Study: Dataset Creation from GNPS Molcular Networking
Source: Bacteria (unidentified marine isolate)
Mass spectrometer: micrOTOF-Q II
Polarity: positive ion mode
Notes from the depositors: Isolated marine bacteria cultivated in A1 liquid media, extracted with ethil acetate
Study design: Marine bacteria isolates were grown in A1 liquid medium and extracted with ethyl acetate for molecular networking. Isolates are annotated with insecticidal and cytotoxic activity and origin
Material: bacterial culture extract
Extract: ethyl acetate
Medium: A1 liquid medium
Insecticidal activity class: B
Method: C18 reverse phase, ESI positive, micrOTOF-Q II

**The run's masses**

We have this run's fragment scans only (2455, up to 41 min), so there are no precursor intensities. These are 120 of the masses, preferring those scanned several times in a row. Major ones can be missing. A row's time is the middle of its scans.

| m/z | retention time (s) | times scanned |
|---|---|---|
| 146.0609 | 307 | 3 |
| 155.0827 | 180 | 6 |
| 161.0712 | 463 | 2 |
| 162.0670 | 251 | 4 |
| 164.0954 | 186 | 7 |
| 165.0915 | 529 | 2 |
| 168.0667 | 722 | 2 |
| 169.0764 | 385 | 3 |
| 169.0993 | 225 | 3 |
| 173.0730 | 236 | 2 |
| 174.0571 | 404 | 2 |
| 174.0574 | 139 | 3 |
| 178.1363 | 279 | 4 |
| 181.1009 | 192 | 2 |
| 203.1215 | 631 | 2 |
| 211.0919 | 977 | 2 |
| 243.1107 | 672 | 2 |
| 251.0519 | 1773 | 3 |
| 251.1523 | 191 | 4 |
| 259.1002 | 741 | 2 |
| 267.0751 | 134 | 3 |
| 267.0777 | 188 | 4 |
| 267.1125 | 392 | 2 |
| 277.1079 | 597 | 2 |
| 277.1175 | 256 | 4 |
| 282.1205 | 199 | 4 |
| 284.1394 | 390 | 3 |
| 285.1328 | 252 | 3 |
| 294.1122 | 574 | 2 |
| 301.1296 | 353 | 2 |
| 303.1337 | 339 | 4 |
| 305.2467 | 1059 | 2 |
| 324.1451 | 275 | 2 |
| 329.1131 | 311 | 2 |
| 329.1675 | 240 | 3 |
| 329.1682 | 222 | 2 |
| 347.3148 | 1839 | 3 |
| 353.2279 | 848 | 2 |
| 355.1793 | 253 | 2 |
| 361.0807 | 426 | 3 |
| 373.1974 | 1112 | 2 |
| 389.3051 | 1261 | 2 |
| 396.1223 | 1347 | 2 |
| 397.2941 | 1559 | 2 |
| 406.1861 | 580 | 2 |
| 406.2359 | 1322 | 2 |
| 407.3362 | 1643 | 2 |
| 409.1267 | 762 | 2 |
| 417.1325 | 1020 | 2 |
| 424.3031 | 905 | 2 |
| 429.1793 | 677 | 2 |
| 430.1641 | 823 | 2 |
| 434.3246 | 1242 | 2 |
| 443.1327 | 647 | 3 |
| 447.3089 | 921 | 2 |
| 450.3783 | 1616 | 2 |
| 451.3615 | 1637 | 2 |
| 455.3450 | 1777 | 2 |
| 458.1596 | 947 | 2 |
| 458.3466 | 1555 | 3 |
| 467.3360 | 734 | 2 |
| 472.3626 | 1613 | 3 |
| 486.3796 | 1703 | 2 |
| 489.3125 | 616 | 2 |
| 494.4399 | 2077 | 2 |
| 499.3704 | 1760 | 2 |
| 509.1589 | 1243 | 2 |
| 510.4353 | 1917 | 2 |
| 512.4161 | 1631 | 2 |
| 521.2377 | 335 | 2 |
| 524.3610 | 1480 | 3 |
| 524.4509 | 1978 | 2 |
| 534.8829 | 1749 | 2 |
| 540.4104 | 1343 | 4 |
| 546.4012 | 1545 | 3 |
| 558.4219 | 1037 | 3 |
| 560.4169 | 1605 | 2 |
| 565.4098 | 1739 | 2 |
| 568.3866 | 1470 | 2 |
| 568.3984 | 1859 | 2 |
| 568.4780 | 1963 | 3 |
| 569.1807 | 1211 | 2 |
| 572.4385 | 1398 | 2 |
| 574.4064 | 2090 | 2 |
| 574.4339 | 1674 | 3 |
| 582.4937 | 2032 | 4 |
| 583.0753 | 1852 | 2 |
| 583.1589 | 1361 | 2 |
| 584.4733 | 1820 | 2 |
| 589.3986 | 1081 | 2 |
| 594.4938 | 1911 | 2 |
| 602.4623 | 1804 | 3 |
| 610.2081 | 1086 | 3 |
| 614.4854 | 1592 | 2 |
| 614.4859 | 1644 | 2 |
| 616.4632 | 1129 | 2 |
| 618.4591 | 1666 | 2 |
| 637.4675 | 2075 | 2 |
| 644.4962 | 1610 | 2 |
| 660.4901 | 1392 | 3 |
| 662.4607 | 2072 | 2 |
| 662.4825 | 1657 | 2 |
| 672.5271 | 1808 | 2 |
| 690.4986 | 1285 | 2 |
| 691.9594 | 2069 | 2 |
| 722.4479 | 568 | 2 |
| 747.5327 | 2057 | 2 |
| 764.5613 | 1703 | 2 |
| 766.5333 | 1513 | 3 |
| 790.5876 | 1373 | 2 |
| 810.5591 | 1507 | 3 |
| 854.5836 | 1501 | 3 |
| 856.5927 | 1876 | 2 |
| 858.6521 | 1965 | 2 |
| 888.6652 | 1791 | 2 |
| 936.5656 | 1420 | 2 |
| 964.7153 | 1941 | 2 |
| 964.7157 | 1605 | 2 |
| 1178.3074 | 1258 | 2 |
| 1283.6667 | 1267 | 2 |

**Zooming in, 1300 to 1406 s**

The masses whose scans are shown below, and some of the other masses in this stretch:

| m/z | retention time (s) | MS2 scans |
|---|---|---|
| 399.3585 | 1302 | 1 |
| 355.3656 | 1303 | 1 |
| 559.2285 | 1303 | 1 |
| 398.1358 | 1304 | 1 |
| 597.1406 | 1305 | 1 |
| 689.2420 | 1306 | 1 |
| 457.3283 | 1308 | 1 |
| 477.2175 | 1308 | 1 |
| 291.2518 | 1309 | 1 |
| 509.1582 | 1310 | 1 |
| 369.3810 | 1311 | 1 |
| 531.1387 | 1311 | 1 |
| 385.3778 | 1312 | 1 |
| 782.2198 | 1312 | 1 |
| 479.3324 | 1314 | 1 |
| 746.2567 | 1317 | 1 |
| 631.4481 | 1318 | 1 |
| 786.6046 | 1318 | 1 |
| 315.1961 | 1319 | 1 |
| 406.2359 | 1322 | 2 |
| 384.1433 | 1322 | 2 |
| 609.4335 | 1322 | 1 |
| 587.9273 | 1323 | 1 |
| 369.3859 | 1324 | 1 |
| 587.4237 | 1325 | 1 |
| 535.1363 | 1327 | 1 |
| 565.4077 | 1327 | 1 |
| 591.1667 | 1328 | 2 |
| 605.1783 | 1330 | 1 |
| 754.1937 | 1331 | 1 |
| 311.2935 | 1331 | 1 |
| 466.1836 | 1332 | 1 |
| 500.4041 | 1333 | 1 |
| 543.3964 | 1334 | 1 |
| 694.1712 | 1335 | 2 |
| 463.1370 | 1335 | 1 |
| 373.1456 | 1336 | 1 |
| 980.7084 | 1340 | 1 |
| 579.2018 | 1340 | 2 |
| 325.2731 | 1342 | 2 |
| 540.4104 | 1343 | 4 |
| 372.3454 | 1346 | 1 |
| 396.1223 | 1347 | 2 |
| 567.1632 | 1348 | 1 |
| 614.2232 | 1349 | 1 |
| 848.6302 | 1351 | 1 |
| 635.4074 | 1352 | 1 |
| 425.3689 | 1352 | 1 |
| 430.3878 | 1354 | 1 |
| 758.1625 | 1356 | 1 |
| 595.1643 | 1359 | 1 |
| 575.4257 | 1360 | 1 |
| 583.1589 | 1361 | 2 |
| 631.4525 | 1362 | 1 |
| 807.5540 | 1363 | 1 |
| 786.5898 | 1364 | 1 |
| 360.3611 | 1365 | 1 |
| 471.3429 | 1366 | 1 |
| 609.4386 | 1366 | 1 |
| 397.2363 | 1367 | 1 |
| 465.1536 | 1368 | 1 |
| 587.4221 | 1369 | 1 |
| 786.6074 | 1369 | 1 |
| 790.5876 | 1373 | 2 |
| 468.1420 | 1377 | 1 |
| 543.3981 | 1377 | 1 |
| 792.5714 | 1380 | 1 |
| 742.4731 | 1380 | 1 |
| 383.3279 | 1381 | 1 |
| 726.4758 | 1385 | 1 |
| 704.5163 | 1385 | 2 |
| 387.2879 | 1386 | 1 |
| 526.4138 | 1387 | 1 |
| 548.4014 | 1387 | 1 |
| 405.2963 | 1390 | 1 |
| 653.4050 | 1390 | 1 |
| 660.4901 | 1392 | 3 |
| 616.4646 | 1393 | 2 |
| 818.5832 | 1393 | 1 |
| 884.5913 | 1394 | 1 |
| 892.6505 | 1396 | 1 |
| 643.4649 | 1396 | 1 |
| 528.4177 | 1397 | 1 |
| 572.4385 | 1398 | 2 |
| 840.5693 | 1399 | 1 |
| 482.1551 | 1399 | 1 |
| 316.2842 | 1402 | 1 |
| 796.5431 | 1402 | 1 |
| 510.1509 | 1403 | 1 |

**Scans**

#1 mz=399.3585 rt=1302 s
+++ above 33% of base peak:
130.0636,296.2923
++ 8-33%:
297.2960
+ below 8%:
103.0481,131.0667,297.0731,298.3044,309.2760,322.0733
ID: [M+H]+ of C23H46N2O3; probably pendecamaine, CCCCCCCCCCCCCCCC(=O)NCCC[N+](C)(C)CC(=O)[O-] or a near isomer. Estimated probability 0.77.

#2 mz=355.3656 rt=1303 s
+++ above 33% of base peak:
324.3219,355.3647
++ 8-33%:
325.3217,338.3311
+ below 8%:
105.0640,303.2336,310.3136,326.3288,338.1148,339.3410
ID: Likely formula C22H46N2O ([M+H]+, ion C22H47N2O+). Estimated probability 0.92.

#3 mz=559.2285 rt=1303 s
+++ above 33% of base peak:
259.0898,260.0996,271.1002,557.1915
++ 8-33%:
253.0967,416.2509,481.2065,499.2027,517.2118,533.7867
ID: Precursor loses C2H2O to 517.2118, C2H4O2 to 499.2027.

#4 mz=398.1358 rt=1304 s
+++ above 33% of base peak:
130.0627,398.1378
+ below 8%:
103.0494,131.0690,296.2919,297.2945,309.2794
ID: Candidate ion formulas, none certain: C20H20N3O6+, score 0.11.

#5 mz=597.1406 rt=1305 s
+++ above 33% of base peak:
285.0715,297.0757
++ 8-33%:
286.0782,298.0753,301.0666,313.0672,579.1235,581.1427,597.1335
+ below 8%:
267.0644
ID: Assigned product ions: 313.0672 C17H13O6+, 297.0757 C17H13O5+. Best ion formula, uncertain: C33H25O11+. Estimated probability 0.59.
Ranked candidates for C33H24O11 [M+H]+: Cc1cc(=O)c2c(Cc3cc(O)c(Cc4c(O)cc(Cc5cc(=O)c6c(C)cc(O)cc6o5)oc4=O)c(=O)o3)cccc2o1: 0.31; Cc1cc(=O)c2c(Cc3cc(O)c(Cc4c(O)cc(C(O)c5cccc6oc(C)cc(=O)c56)oc4=O)c(=O)o3)cccc2o1 (in silico): 0.03; none of these: 0.66

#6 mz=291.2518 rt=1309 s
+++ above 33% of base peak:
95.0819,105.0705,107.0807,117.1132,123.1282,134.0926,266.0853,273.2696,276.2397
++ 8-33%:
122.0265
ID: Small ions: 117.1132 C4H13N4+.

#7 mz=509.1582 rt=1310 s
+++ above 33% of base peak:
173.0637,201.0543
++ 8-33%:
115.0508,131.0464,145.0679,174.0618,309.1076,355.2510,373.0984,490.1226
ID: Candidate ion formulas, none certain: C23H29N2O9S+, score 0.26.

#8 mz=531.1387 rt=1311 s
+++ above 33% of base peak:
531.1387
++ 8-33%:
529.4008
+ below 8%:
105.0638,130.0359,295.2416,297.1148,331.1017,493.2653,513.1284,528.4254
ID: Precursor loses H2O to 513.1284. Small ions: 105.0638 C3H9N2O2+.

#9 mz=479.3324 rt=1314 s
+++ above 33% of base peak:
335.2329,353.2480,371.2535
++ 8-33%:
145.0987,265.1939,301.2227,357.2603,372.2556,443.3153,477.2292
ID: Not annotated.

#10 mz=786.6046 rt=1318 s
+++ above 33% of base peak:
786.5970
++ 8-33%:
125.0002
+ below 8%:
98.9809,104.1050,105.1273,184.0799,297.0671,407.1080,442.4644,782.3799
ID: Best ion formula, uncertain: C44H85NO8P+.

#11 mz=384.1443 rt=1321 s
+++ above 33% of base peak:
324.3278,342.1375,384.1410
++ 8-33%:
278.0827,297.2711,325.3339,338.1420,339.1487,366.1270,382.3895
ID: Best ion formula, uncertain: C21H22NO6+. Much of the strong signal is not assigned to this ion.

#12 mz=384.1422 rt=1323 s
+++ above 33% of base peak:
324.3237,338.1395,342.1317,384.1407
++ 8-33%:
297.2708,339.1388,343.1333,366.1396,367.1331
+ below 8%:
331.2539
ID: Precursor loses C2H2O to 342.1317.

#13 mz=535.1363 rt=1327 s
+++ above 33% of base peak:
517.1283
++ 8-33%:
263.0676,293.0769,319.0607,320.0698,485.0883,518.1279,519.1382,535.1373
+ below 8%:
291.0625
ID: Candidate ion formulas, none certain: C24H27N2O10S+, score 0.08.

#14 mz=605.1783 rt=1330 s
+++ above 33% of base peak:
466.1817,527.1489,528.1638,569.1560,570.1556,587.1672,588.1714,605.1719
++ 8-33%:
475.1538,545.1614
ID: Precursor loses H2O to 587.1672, 2 H2O to 569.1560.

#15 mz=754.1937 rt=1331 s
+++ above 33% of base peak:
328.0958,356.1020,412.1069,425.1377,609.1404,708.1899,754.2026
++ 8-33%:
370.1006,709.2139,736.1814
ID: Candidate ion formulas, none certain: C36H36NO17+, score 0.51. If right, neutral C36H35NO17, [M+H]+. Precursor loses H2O to 736.1814, CH2O2 to 708.1899.

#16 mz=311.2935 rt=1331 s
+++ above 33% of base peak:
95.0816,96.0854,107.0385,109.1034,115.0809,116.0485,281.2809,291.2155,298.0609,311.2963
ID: Precursor loses CH2O to 281.2809.

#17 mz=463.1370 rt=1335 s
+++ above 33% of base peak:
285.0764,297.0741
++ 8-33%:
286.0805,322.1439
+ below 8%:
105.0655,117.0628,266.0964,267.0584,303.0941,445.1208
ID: Fragment formulas: 445.1208 C24H22NaO7+, 285.0764 C16H13O5+. Best ion formula, uncertain: C24H24NaO8+. Estimated probability 0.57.

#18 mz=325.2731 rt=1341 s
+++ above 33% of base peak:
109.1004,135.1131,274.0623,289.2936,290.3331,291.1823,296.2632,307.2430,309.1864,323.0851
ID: Precursor loses HCl to 289.2936.

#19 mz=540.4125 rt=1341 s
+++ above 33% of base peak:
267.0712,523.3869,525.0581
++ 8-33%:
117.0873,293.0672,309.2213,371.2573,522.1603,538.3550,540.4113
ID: Precursor loses NH3 to 523.3869.

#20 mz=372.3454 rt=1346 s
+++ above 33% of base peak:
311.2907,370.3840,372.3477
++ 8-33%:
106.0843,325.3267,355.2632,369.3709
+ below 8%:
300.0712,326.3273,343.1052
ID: Best ion formula, uncertain: C22H46NO3+. The call may need more than this one scan.

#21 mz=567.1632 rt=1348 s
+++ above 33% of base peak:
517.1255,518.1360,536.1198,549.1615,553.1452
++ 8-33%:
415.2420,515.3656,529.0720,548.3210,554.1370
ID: Precursor loses CH5N to 536.1198.

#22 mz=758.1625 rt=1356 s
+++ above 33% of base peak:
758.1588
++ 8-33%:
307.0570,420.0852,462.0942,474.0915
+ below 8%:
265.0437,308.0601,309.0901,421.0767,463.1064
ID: Candidate ion formulas, none certain: C27H36NO24+, score 0.12.

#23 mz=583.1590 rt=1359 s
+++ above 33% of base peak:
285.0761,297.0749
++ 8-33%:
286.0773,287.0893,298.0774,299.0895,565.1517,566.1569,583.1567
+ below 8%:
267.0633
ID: Best ion formula, uncertain: C33H27O10+. Estimated probability 0.58.

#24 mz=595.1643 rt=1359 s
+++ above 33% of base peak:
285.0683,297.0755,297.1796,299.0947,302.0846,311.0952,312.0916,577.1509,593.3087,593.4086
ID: Precursor loses H2O to 577.1509.

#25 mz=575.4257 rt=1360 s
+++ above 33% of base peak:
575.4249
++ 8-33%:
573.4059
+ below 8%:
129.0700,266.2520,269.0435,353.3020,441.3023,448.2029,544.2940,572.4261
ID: Small ions: 129.0700 C10H9+.

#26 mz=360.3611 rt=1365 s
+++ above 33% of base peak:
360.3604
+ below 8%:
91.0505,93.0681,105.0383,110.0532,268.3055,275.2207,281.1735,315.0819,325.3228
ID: Precursor loses H2O + NH3 to 325.3228.

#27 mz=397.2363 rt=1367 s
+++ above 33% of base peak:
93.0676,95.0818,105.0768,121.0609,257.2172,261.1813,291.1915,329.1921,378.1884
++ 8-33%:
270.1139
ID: Not annotated.

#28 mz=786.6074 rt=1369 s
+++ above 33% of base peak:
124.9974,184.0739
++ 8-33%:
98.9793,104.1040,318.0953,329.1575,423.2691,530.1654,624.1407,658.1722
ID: Best ion formula, uncertain: C44H85NO8P+.

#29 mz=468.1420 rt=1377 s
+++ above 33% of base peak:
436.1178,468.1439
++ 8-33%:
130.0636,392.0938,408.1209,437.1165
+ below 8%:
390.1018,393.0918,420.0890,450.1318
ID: Candidate ion formulas, none certain: C20H26N3O8S+, score 0.14. Precursor loses C2H4O2 to 408.1209.

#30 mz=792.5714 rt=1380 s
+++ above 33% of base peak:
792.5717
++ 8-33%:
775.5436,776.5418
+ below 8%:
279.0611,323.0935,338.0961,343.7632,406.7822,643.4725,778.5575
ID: Precursor loses NH3 to 775.5436.

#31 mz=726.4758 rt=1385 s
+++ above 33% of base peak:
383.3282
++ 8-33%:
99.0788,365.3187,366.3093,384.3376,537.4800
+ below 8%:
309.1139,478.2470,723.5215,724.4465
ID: Candidate ion formulas, none certain: C46H64NO6+, score 0.10.

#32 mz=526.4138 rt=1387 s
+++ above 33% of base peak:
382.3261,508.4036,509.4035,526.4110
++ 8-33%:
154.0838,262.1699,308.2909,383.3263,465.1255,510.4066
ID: Precursor loses H2O to 508.4036.

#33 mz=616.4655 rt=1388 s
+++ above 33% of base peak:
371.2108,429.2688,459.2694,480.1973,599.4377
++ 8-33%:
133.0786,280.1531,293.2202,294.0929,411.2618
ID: Precursor loses NH3 to 599.4377.

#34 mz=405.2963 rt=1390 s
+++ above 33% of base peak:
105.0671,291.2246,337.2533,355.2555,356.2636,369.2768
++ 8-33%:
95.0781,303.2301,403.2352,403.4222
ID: Candidate ion formulas, none certain: C20H41N2O6+, score 0.12.

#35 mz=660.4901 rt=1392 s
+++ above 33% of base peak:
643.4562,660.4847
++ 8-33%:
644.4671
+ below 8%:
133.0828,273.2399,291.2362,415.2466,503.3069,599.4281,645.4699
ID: [M+NH4]+ of C32H66O12; a weak lead is CCCCCCCCCCOCCOCCOCCOCCOCCOCCOCCOCCOCCOCCOCCO or something close to it. Estimated probability 0.53.

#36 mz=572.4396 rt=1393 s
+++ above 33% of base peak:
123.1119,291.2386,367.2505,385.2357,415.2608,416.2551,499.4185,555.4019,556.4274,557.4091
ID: Best ion formula, uncertain: C28H62NO10+. This scan alone may not settle the call.

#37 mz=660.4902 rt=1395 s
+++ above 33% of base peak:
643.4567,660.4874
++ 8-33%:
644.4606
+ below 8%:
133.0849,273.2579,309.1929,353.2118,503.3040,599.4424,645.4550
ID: Best ion formula, uncertain: C32H70NO12+. Estimated probability 0.80.

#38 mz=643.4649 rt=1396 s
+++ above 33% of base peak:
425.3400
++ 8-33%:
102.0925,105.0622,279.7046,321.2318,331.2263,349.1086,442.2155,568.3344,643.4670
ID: Elutes with scan 35, and the two masses fit one molecule, C32H66O12, as [M+NH4]+ there and [M+H]+ here. So this ion is probably C32H67O12+.

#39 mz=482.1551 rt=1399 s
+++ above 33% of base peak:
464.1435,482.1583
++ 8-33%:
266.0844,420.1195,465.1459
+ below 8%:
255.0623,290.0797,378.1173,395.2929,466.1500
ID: Candidate ion formulas, none certain: C22H25N3NaO8+, score 0.25. Precursor loses H2O to 464.1435.

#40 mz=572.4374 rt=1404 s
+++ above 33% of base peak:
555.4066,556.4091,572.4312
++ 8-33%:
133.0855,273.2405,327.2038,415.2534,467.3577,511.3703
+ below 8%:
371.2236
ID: Likely formula C28H58O10 ([M+NH4]+, ion C28H62NO10+). Estimated probability 0.83.
Ranked candidates for C28H58O10 [M+NH4]+: CCCCCCCCCCOCCOCCOCCOCCOCCOCCOCCOCCOCCO: 0.49; CC(C)CCCCCCCOCCOCCOCCOCCOCCOCCOCCOCCOCCO: 0.04; none of these: 0.47

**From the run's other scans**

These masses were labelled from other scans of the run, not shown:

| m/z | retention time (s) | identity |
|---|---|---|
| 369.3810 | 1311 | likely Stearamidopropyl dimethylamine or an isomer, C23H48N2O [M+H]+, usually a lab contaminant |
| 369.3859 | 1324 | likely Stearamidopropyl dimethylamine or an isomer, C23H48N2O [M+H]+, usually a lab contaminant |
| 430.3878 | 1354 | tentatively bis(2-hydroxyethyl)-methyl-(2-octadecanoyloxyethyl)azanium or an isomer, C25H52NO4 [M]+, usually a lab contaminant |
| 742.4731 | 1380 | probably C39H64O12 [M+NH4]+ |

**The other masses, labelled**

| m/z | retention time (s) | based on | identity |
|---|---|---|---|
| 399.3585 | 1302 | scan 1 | likely pendecamaine or an isomer, C23H46N2O3 [M+H]+, usually a lab contaminant |
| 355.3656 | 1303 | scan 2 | probably C22H46N2O [M+H]+ |
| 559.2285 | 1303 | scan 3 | unassigned |
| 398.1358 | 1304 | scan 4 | unassigned |
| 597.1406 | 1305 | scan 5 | tentatively C33H25O11+ |
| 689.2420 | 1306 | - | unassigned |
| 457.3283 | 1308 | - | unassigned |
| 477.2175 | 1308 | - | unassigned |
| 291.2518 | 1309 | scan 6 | unassigned |
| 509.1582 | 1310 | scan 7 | unassigned |
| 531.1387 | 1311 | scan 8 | unassigned |
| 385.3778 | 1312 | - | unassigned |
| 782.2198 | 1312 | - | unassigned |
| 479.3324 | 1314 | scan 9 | unassigned |
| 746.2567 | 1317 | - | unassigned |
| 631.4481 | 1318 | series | probably a PEG-type polymer or detergent, in a series with steps of C2H4O |
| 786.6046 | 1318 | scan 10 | tentatively C44H85NO8P+ |
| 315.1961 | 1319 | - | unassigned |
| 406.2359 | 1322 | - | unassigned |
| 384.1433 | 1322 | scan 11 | tentatively C21H22NO6+ (the spectrum may be mixed) |
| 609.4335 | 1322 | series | probably a PEG-type polymer or detergent, in a series with steps of C2H4O |
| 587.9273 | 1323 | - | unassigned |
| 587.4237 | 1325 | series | probably a PEG-type polymer or detergent, in a series with steps of C2H4O |
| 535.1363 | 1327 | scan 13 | unassigned |
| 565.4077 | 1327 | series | probably a PEG-type polymer or detergent, in a series with steps of C2H4O |
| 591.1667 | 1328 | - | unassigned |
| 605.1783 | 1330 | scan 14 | unassigned |
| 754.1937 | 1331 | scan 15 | unassigned |
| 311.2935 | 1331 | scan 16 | unassigned |
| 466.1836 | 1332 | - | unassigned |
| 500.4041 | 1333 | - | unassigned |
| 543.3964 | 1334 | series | probably a PEG-type polymer or detergent, in a series with steps of C2H4O |
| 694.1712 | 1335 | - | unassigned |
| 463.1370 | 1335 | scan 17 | tentatively C24H24NaO8+ |
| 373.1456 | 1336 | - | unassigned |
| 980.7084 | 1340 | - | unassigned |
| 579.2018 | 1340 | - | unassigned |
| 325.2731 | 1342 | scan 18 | unassigned |
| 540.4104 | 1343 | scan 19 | unassigned |
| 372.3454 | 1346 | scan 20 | tentatively C22H46NO3+ |
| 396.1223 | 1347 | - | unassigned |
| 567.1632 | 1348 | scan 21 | unassigned |
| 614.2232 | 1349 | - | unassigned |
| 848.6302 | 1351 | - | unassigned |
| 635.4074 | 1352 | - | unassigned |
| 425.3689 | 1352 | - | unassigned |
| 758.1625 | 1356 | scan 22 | unassigned |
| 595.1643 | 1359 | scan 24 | unassigned |
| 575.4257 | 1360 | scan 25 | unassigned |
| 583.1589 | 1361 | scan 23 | tentatively C33H27O10+ |
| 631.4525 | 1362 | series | probably a PEG-type polymer or detergent, in a series with steps of C2H4O |
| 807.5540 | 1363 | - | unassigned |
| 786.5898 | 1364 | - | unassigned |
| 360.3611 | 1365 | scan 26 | unassigned |
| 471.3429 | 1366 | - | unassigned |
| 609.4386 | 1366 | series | probably a PEG-type polymer or detergent, in a series with steps of C2H4O |
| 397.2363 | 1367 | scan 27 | unassigned |
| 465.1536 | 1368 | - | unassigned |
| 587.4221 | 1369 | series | probably a PEG-type polymer or detergent, in a series with steps of C2H4O |
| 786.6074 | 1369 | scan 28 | tentatively C44H85NO8P+ |
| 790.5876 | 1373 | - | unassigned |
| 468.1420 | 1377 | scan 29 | unassigned |
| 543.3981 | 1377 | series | probably a PEG-type polymer or detergent, in a series with steps of C2H4O |
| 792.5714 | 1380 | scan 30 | unassigned |
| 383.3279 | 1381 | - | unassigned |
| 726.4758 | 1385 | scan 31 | unassigned |
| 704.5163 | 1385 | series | probably a PEG-type polymer or detergent, in a series with steps of C2H4O |
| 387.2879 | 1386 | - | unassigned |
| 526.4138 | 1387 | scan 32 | unassigned |
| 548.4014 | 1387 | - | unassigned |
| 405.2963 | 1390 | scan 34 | unassigned |
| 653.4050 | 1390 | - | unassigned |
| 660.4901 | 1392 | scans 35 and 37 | tentatively CCCCCCCCCCOCCOCCOCCOCCOCCOCCOCCOCCOCCOCCOCCO or an isomer, C32H66O12 [M+NH4]+, usually a lab contaminant |
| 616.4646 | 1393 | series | probably a PEG-type polymer or detergent, in a series with steps of C2H4O |
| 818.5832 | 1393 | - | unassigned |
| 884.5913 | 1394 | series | probably a PEG-type polymer or detergent, in a series with steps of C2H4O |
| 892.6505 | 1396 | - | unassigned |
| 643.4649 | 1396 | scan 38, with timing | probably [M+H]+ of the molecule that gives 660.4901 (tentatively CCCCCCCCCCOCCOCCOCCOCCOCCOCCOCCOCCOCCOCCOCCO or an isomer), usually a lab contaminant |
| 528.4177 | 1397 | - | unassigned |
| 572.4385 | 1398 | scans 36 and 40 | probably C28H58O10 [M+NH4]+, in a PEG-type series, so probably a contaminant |
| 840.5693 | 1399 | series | probably a PEG-type polymer or detergent, in a series with steps of C2H4O |
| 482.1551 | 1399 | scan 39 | unassigned |
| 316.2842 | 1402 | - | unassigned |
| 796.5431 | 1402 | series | probably a PEG-type polymer or detergent, in a series with steps of C2H4O |
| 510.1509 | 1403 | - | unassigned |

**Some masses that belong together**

- At 1392 s, 2 masses probably come from one molecule, tentatively CCCCCCCCCCOCCOCCOCCOCCOCCOCCOCCOCCOCCOCCOCCO or an isomer (C32H66O12), usually a lab contaminant: 660.4901 [M+NH4]+ and 643.4649 [M+H]+.